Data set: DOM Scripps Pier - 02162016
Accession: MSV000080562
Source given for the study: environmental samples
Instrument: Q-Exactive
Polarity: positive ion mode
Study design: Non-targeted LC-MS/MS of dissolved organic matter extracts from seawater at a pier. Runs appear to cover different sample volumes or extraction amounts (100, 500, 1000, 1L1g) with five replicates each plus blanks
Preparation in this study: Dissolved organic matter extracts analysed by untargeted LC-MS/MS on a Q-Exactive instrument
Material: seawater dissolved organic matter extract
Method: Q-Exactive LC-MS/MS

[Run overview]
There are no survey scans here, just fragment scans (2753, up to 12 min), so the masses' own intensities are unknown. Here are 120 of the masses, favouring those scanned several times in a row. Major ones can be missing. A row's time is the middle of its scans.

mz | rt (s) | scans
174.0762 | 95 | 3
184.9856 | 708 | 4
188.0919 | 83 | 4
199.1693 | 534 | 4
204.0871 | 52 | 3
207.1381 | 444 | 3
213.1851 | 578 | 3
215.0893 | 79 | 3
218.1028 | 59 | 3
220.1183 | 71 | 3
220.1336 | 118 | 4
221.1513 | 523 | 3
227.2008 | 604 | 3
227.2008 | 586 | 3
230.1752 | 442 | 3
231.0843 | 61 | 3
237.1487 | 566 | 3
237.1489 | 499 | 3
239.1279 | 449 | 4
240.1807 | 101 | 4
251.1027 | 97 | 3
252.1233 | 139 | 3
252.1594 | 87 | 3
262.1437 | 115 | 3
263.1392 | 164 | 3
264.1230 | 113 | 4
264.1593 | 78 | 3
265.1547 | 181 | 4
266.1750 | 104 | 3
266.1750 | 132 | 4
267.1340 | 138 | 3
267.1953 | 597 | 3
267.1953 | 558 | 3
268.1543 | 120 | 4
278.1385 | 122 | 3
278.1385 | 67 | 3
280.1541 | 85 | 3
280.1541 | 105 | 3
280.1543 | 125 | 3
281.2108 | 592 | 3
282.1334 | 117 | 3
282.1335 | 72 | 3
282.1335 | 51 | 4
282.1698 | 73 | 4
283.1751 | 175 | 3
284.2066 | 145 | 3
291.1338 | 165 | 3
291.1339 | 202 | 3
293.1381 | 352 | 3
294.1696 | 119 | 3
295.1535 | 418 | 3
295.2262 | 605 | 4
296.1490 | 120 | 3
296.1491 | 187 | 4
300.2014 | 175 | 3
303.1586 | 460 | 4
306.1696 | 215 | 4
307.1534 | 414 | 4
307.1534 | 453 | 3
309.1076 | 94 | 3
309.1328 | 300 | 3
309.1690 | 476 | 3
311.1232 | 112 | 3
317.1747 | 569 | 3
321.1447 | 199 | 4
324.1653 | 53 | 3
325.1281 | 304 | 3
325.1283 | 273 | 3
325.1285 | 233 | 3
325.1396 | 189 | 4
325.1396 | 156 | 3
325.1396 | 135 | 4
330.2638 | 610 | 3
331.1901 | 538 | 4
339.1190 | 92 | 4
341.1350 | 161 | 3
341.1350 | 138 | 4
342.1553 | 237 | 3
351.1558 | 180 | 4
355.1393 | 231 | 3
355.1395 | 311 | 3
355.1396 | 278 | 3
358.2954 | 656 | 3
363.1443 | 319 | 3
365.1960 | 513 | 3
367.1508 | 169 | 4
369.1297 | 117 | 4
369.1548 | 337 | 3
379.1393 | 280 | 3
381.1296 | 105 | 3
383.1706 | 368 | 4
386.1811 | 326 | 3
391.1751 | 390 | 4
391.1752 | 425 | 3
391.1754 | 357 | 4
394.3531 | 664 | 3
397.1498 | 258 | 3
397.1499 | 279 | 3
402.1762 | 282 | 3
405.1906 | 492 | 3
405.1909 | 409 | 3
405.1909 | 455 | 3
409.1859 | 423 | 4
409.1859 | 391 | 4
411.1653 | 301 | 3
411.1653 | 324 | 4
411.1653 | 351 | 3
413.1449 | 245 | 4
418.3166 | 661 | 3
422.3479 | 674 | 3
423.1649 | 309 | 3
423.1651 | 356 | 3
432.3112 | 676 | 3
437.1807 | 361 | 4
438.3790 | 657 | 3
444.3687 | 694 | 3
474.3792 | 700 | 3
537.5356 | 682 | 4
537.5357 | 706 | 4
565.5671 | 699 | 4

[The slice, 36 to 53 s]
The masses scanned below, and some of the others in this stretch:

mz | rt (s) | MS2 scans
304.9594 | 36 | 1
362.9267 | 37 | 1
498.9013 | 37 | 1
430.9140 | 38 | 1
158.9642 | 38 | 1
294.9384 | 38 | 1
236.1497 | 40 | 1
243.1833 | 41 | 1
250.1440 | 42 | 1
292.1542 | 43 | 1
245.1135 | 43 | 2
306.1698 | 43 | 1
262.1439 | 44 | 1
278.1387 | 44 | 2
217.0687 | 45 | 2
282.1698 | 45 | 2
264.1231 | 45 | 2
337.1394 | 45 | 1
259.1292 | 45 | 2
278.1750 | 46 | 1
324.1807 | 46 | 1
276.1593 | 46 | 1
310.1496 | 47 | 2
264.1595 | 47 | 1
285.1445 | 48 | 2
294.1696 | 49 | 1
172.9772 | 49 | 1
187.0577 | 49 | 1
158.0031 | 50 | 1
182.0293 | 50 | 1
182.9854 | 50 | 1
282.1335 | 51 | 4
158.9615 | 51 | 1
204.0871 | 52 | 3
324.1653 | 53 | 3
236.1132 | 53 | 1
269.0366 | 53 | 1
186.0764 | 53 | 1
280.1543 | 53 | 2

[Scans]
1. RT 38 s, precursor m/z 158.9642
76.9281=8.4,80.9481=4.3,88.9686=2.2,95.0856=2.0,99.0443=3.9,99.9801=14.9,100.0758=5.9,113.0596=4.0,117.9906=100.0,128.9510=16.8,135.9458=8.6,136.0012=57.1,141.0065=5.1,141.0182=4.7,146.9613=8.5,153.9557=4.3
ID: Likely salt cluster ion. A better scan would help confirm this.

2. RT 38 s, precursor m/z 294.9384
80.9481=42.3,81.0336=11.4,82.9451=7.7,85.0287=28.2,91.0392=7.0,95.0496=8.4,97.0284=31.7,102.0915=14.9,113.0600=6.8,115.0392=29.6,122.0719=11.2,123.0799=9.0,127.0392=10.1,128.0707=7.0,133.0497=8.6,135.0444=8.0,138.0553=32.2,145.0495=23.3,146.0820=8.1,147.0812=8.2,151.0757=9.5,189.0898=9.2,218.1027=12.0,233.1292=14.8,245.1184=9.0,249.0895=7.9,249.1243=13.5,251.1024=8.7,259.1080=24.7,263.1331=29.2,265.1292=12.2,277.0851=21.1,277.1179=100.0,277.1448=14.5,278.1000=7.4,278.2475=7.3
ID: Likely salt cluster ion. A better scan would help confirm this.

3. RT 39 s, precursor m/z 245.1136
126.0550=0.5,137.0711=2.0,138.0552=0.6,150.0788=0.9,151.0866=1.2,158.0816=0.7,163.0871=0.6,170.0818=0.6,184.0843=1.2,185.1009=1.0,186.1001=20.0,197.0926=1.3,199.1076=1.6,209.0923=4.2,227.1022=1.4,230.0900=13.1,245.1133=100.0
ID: Likely Palythine, COC1=C(NCC(=O)O)CC(O)(CO)CC1=N (C10H16N2O5, [M+H]+). Likely class: Carboxylic acids and derivatives.
Peak formulas, by exact mass: 137.0711 = C7H9N2O+; 151.0866 = C8H11N2O+ (C2H6O4 lost); 197.0926 = C9H13N2O3+ (CH4O2 lost); 199.1076 = C9H15N2O3+ (CH2O2 lost); 209.0923 = C10H13N2O3+ (2 H2O lost); 227.1022 = C10H15N2O4+ (H2O lost); 230.0900 = C9H14N2O5+•; 245.1133 = C10H17N2O5+ precursor
Structure candidates for C10H16N2O5 [M+H]+, most likely first: Palythine, COC1=C(NCC(=O)O)CC(O)(CO)CC1=N 0.79; other 0.21

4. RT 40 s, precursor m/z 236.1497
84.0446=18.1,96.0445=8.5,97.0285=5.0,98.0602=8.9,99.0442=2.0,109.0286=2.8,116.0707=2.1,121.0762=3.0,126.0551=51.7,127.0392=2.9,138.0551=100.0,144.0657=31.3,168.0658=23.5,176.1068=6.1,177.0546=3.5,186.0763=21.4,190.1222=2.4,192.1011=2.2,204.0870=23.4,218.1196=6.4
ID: No annotation.

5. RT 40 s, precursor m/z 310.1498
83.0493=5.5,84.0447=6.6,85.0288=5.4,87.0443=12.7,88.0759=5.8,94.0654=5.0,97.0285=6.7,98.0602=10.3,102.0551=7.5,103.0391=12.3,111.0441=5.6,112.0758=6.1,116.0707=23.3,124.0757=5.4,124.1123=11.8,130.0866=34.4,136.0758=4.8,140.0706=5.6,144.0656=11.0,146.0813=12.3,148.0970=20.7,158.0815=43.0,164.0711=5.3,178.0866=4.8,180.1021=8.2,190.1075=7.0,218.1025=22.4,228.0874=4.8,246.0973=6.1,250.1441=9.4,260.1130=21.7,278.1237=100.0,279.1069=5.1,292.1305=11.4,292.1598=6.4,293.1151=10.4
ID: Ion C12H24NO8+, likely [M+H]+ of C12H23NO8; structure open.
Peak formulas, by exact mass: 83.0493 = C5H7O+; 84.0447 = C4H6NO+; 85.0288 = C4H5O2+; 87.0443 = C4H7O2+; 88.0759 = C4H10NO+; 94.0654 = C6H8N+; 97.0285 = C5H5O2+; 98.0602 = C5H8NO+; 102.0551 = C4H8NO2+; 103.0391 = C4H7O3+; 111.0441 = C6H7O2+; 112.0758 = C6H10NO+; 116.0707 = C5H10NO2+; 124.0757 = C7H10NO+; 124.1123 = C8H14N+; 130.0866 = C6H12NO2+; 136.0758 = C8H10NO+; 140.0706 = C7H10NO2+; 144.0656 = C6H10NO3+; 146.0813 = C6H12NO3+; 148.0970 = C6H14NO3+; 158.0815 = C7H12NO3+; 164.0711 = C9H10NO2+; 178.0866 = C10H12NO2+; 180.1021 = C10H14NO2+; 190.1075 = C8H16NO4+; 218.1025 = C9H16NO5+ (C3H8O3 lost); 228.0874 = C10H14NO5+; 246.0973 = C10H16NO6+; 260.1130 = C11H18NO6+; 278.1237 = C11H20NO7+ (CH4O lost); 279.1069 = C11H19O8+ (CH5N lost)

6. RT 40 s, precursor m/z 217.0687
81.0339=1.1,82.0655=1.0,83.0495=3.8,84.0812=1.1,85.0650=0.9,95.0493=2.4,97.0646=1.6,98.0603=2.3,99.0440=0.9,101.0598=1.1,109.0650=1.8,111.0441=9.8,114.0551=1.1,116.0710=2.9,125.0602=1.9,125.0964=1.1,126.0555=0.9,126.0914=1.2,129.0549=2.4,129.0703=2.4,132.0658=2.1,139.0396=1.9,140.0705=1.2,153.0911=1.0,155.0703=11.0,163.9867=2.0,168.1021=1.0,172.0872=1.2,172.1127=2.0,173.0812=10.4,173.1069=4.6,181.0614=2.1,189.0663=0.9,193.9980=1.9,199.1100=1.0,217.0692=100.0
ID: Ion formula C7H14NaO6+; adduct and structure open. A better scan would help confirm this.

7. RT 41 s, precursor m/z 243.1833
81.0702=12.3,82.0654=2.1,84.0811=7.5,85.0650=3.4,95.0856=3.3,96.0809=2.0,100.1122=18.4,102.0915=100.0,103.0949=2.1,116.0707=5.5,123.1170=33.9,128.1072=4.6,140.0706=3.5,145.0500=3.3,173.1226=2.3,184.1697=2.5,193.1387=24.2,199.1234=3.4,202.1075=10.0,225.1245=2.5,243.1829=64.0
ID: By mass alone: 123.1170 C9H15+, 116.0707 C5H10NO2+, 102.0915 C5H12NO+, 100.1122 C6H14N+, 84.0811 C5H10N+, 81.0702 C6H9+.

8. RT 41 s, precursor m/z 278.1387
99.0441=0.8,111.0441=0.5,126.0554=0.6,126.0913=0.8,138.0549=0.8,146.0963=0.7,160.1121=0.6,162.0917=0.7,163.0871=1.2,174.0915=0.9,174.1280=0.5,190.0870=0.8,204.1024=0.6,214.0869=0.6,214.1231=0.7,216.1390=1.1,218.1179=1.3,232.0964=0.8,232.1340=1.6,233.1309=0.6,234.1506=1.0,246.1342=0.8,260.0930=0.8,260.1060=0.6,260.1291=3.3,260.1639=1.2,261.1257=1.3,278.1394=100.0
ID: Tentative composition C15H20NO4+.
Peak formulas, by exact mass: 99.0441 = C5H7O2+; 111.0441 = C6H7O2+; 126.0554 = C6H8NO2+; 126.0913 = C7H12NO+; 138.0549 = C7H8NO2+; 146.0963 = C10H12N+; 160.1121 = C11H14N+; 162.0917 = C10H12NO+; 174.0915 = C11H12NO+; 174.1280 = C12H16N+; 190.0870 = C11H12NO2+ (C4H8O2 lost); 204.1024 = C12H14NO2+ (C3H6O2 lost); 214.0869 = C13H12NO2+; 214.1231 = C14H16NO+ (CH2O2 + H2O lost); 216.1390 = C14H18NO+ (CH2O3 lost); 218.1179 = C13H16NO2+ (C2H4O2 lost); 232.0964 = C13H14NO3+ (C2H6O lost); 232.1340 = C14H18NO2+ (CH2O2 lost); 260.1291 = C15H18NO3+ (H2O lost); 278.1394 = C15H20NO4+ precursor

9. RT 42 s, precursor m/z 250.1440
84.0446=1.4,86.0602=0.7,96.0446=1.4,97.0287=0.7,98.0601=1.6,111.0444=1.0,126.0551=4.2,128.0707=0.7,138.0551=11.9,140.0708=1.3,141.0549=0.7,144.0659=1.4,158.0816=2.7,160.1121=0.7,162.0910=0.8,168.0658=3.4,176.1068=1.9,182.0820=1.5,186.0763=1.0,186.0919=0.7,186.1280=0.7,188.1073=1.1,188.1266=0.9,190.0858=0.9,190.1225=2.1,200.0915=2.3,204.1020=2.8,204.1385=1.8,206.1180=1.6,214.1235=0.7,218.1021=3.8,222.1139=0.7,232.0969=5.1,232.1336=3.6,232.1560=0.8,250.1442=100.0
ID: Ion formula C14H20NO3+; adduct and structure open.
Peak formulas, by exact mass: 84.0446 = C4H6NO+; 86.0602 = C4H8NO+; 96.0446 = C5H6NO+; 97.0287 = C5H5O2+; 98.0601 = C5H8NO+; 111.0444 = C6H7O2+; 126.0551 = C6H8NO2+; 128.0707 = C6H10NO2+; 138.0551 = C7H8NO2+; 140.0708 = C7H10NO2+; 141.0549 = C7H9O3+; 144.0659 = C6H10NO3+; 158.0816 = C7H12NO3+ (C7H8 lost); 160.1121 = C11H14N+ (C3H6O3 lost); 162.0910 = C10H12NO+ (C4H8O2 lost); 168.0658 = C8H10NO3+ (C6H10 lost); 176.1068 = C11H14NO+ (C3H6O2 lost); 182.0820 = C9H12NO3+ (C5H8 lost); 186.0919 = C12H12NO+; 186.1280 = C13H16N+ (CH2O2 + H2O lost); 188.1073 = C12H14NO+ (C2H6O2 lost); 190.0858 = C11H12NO2+ (C3H8O lost); 190.1225 = C12H16NO+ (C2H4O2 lost); 204.1020 = C12H14NO2+ (C2H6O lost); 204.1385 = C13H18NO+ (CH2O2 lost); 206.1180 = C12H16NO2+ (C2H4O lost); 214.1235 = C14H16NO+ (2 H2O lost); 232.1336 = C14H18NO2+ (H2O lost); 250.1442 = C14H20NO3+ precursor

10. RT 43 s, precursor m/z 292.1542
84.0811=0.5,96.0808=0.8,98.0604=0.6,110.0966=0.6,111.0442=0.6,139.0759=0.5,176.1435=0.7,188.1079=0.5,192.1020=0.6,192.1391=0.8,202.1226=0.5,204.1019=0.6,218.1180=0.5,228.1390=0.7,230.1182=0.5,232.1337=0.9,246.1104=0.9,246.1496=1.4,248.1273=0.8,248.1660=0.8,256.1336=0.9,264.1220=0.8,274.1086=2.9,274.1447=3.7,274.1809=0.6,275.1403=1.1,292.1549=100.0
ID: Ion formula C16H22NO4+; adduct and structure open.
Peak formulas, by exact mass: 84.0811 = C5H10N+; 96.0808 = C6H10N+; 98.0604 = C5H8NO+; 110.0966 = C7H12N+; 111.0442 = C6H7O2+; 139.0759 = C8H11O2+; 176.1435 = C12H18N+; 188.1079 = C12H14NO+; 192.1020 = C11H14NO2+; 192.1391 = C12H18NO+; 202.1226 = C13H16NO+ (C3H6O3 lost); 204.1019 = C12H14NO2+ (C4H8O2 lost); 218.1180 = C13H16NO2+ (C3H6O2 lost); 228.1390 = C15H18NO+ (CH2O2 + H2O lost); 230.1182 = C14H16NO2+ (C2H6O2 lost); 232.1337 = C14H18NO2+ (C2H4O2 lost); 246.1496 = C15H20NO2+ (CH2O2 lost); 256.1336 = C16H18NO2+ (2 H2O lost); 274.1447 = C16H20NO3+ (H2O lost); 292.1549 = C16H22NO4+ precursor

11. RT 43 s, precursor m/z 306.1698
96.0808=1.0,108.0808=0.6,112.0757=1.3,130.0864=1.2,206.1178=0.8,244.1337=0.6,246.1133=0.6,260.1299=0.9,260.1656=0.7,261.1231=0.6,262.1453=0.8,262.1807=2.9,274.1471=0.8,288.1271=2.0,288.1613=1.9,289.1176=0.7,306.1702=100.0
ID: Ion formula C17H24NO4+; adduct and structure open.
Peak formulas, by exact mass: 96.0808 = C6H10N+; 108.0808 = C7H10N+; 112.0757 = C6H10NO+; 130.0864 = C6H12NO2+; 206.1178 = C12H16NO2+; 244.1337 = C15H18NO2+ (C2H6O2 lost); 246.1133 = C14H16NO3+ (C3H8O lost); 260.1656 = C16H22NO2+ (CH2O2 lost); 262.1807 = C16H24NO2+ (CO2 lost); 306.1702 = C17H24NO4+ precursor

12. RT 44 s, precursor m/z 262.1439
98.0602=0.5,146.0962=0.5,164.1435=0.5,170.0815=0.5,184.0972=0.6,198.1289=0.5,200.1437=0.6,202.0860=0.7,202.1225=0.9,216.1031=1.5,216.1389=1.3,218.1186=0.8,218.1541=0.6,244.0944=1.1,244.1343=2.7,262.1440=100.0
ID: Ion formula C15H20NO3+; adduct and structure open.
Peak formulas, by exact mass: 98.0602 = C5H8NO+; 146.0962 = C10H12N+; 164.1435 = C11H18N+ (C4H2O3 lost); 170.0815 = C8H12NO3+ (C7H8 lost); 184.0972 = C9H14NO3+ (C6H6 lost); 198.1289 = C14H16N+ (CH2O2 + H2O lost); 200.1437 = C14H18N+ (CH2O3 lost); 202.0860 = C12H12NO2+ (C3H8O lost); 202.1225 = C13H16NO+ (C2H4O2 lost); 216.1031 = C13H14NO2+ (C2H6O lost); 216.1389 = C14H18NO+ (CH2O2 lost); 218.1186 = C13H16NO2+ (C2H4O lost); 218.1541 = C14H20NO+ (CO2 lost); 244.1343 = C15H18NO2+ (H2O lost); 262.1440 = C15H20NO3+ precursor

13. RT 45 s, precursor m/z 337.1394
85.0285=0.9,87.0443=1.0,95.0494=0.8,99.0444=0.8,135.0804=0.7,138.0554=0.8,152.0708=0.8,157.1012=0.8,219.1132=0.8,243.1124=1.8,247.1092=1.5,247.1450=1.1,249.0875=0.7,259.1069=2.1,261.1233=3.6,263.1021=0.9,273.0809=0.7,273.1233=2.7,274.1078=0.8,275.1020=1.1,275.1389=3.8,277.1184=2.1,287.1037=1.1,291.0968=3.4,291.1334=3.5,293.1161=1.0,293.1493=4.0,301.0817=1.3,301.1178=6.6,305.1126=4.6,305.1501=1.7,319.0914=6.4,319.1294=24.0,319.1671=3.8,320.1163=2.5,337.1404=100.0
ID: Tentative composition C16H21N2O6+.
Peak formulas, by exact mass: 87.0443 = C4H7O2+; 243.1124 = C14H15N2O2+ (C2H6O4 lost); 247.1450 = C14H19N2O2+ (C2H2O4 lost); 261.1233 = C14H17N2O3+ (C2H4O3 lost); 273.1233 = C15H17N2O3+ (CH2O2 + H2O lost); 275.1020 = C14H15N2O4+ (C2H6O2 lost); 275.1389 = C15H19N2O3+ (CH2O3 lost); 277.1184 = C14H17N2O4+ (C2H4O2 lost); 287.1037 = C15H15N2O4+; 291.0968 = C14H15N2O5+ (C2H6O lost); 291.1334 = C15H19N2O4+ (CH2O2 lost); 293.1493 = C15H21N2O4+ (CO2 lost); 301.1178 = C16H17N2O4+ (2 H2O lost); 305.1126 = C15H17N2O5+ (CH4O lost); 319.1294 = C16H19N2O5+ (H2O lost); 337.1404 = C16H21N2O6+ precursor

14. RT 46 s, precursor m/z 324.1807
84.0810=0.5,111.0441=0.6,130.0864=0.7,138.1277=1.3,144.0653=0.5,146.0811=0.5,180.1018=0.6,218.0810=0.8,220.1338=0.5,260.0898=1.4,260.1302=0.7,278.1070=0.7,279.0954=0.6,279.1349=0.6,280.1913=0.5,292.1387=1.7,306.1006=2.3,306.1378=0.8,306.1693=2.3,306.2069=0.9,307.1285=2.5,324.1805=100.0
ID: Ion formula C17H26NO5+; adduct and structure open. This ion alone may not settle the call.

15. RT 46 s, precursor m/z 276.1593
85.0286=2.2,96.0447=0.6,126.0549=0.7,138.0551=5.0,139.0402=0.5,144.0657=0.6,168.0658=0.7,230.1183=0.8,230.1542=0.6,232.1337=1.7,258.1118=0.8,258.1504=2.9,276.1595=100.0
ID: Ion formula C16H22NO3+; adduct and structure open.
Peak formulas, by exact mass: 85.0286 = C4H5O2+; 96.0447 = C5H6NO+; 126.0549 = C6H8NO2+; 138.0551 = C7H8NO2+; 144.0657 = C6H10NO3+; 168.0658 = C8H10NO3+; 230.1183 = C14H16NO2+ (C2H6O lost); 230.1542 = C15H20NO+ (CH2O2 lost); 232.1337 = C14H18NO2+ (C2H4O lost); 276.1595 = C16H22NO3+ precursor

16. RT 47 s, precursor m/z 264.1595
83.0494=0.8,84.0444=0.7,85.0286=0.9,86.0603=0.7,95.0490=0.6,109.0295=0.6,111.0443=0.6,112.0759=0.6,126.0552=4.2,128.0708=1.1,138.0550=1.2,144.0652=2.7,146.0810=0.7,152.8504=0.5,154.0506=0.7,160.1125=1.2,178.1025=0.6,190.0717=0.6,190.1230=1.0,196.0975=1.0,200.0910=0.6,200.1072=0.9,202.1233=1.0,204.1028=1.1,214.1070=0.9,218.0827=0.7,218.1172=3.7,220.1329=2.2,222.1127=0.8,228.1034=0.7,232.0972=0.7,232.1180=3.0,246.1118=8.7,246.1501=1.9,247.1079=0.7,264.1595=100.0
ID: Tentative composition C15H22NO3+.
Peak formulas, by exact mass: 83.0494 = C5H7O+; 84.0444 = C4H6NO+; 85.0286 = C4H5O2+; 86.0603 = C4H8NO+; 95.0490 = C6H7O+; 109.0295 = C6H5O2+; 111.0443 = C6H7O2+; 112.0759 = C6H10NO+; 126.0552 = C6H8NO2+; 128.0708 = C6H10NO2+; 138.0550 = C7H8NO2+; 144.0652 = C6H10NO3+; 146.0810 = C6H12NO3+; 154.0506 = C7H8NO3+; 160.1125 = C11H14N+; 190.1230 = C12H16NO+ (C3H6O2 lost); 196.0975 = C10H14NO3+ (C5H8 lost); 200.1072 = C13H14NO+; 202.1233 = C13H16NO+ (C2H6O2 lost); 204.1028 = C12H14NO2+ (C3H8O lost); 218.1172 = C13H16NO2+ (C2H6O lost); 220.1329 = C13H18NO2+ (C2H4O lost); 222.1127 = C12H16NO3+ (C3H6 lost); 246.1501 = C15H20NO2+ (H2O lost); 264.1595 = C15H22NO3+ precursor

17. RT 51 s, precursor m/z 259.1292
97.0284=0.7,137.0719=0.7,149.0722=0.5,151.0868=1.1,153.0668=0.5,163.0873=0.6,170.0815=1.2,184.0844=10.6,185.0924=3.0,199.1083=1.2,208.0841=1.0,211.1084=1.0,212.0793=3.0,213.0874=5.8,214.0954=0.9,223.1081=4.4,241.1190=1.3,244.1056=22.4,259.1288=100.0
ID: Ion C11H19N2O5+, likely [M+H]+ of C11H18N2O5; structure open.
Peak formulas, by exact mass: 151.0868 = C8H11N2O+; 170.0815 = C8H12NO3+ (C3H7NO2 lost); 184.0844 = C8H12N2O3+•; 185.0924 = C8H13N2O3+ (C3H6O2 lost); 199.1083 = C9H15N2O3+ (C2H4O2 lost); 211.1084 = C10H15N2O3+ (CH4O2 lost); 212.0793 = C9H12N2O4+•; 213.0874 = C9H13N2O4+ (C2H6O lost); 223.1081 = C11H15N2O3+ (2 H2O lost); 241.1190 = C11H17N2O4+ (H2O lost); 244.1056 = C10H16N2O5+•; 259.1288 = C11H19N2O5+ precursor
Structure candidates for C11H18N2O5 [M+H]+, most likely first: aplysiapalythine C, CN=C1CC(O)(CO)CC(NCC(=O)O)=C1OC 0.29; COC1=C(NC=C(O)CO)CC(O)(CO)CC1=N (in silico) 0.06; other 0.65

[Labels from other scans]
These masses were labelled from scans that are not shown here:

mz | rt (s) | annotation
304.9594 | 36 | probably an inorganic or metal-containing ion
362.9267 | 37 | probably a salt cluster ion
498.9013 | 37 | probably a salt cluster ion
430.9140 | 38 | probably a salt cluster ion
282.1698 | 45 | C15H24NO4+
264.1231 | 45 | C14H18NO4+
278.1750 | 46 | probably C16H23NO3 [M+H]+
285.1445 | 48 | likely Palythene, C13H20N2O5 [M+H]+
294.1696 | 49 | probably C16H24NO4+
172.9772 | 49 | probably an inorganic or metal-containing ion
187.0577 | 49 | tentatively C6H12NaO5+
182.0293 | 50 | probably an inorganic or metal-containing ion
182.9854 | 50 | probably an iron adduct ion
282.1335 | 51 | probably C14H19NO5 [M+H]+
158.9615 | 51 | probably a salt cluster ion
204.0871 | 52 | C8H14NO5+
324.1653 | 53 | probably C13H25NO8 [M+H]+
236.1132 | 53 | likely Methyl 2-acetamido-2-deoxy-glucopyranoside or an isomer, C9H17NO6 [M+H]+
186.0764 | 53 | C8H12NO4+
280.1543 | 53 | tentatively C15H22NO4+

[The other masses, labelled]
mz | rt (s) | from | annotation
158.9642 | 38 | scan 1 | probably a salt cluster ion
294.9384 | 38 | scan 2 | probably a salt cluster ion
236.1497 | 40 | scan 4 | no label
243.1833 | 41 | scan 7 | no label
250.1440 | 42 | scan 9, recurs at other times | C14H20NO3+ (perhaps background, or a peak's tail)
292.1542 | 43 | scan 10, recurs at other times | C16H22NO4+ (perhaps background, or a peak's tail)
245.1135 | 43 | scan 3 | likely Palythine, C10H16N2O5 [M+H]+
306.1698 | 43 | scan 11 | C17H24NO4+
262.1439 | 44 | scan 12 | C15H20NO3+
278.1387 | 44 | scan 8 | tentatively C15H20NO4+
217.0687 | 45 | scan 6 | probably C7H14NaO6+
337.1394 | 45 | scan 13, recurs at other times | tentatively C16H21N2O6+ (perhaps background, or a peak's tail)
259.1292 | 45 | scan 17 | probably C11H18N2O5 [M+H]+
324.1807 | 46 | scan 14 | probably C17H26NO5+
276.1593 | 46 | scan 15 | C16H22NO3+
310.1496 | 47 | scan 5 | probably C12H23NO8 [M+H]+
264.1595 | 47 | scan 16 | tentatively C15H22NO3+
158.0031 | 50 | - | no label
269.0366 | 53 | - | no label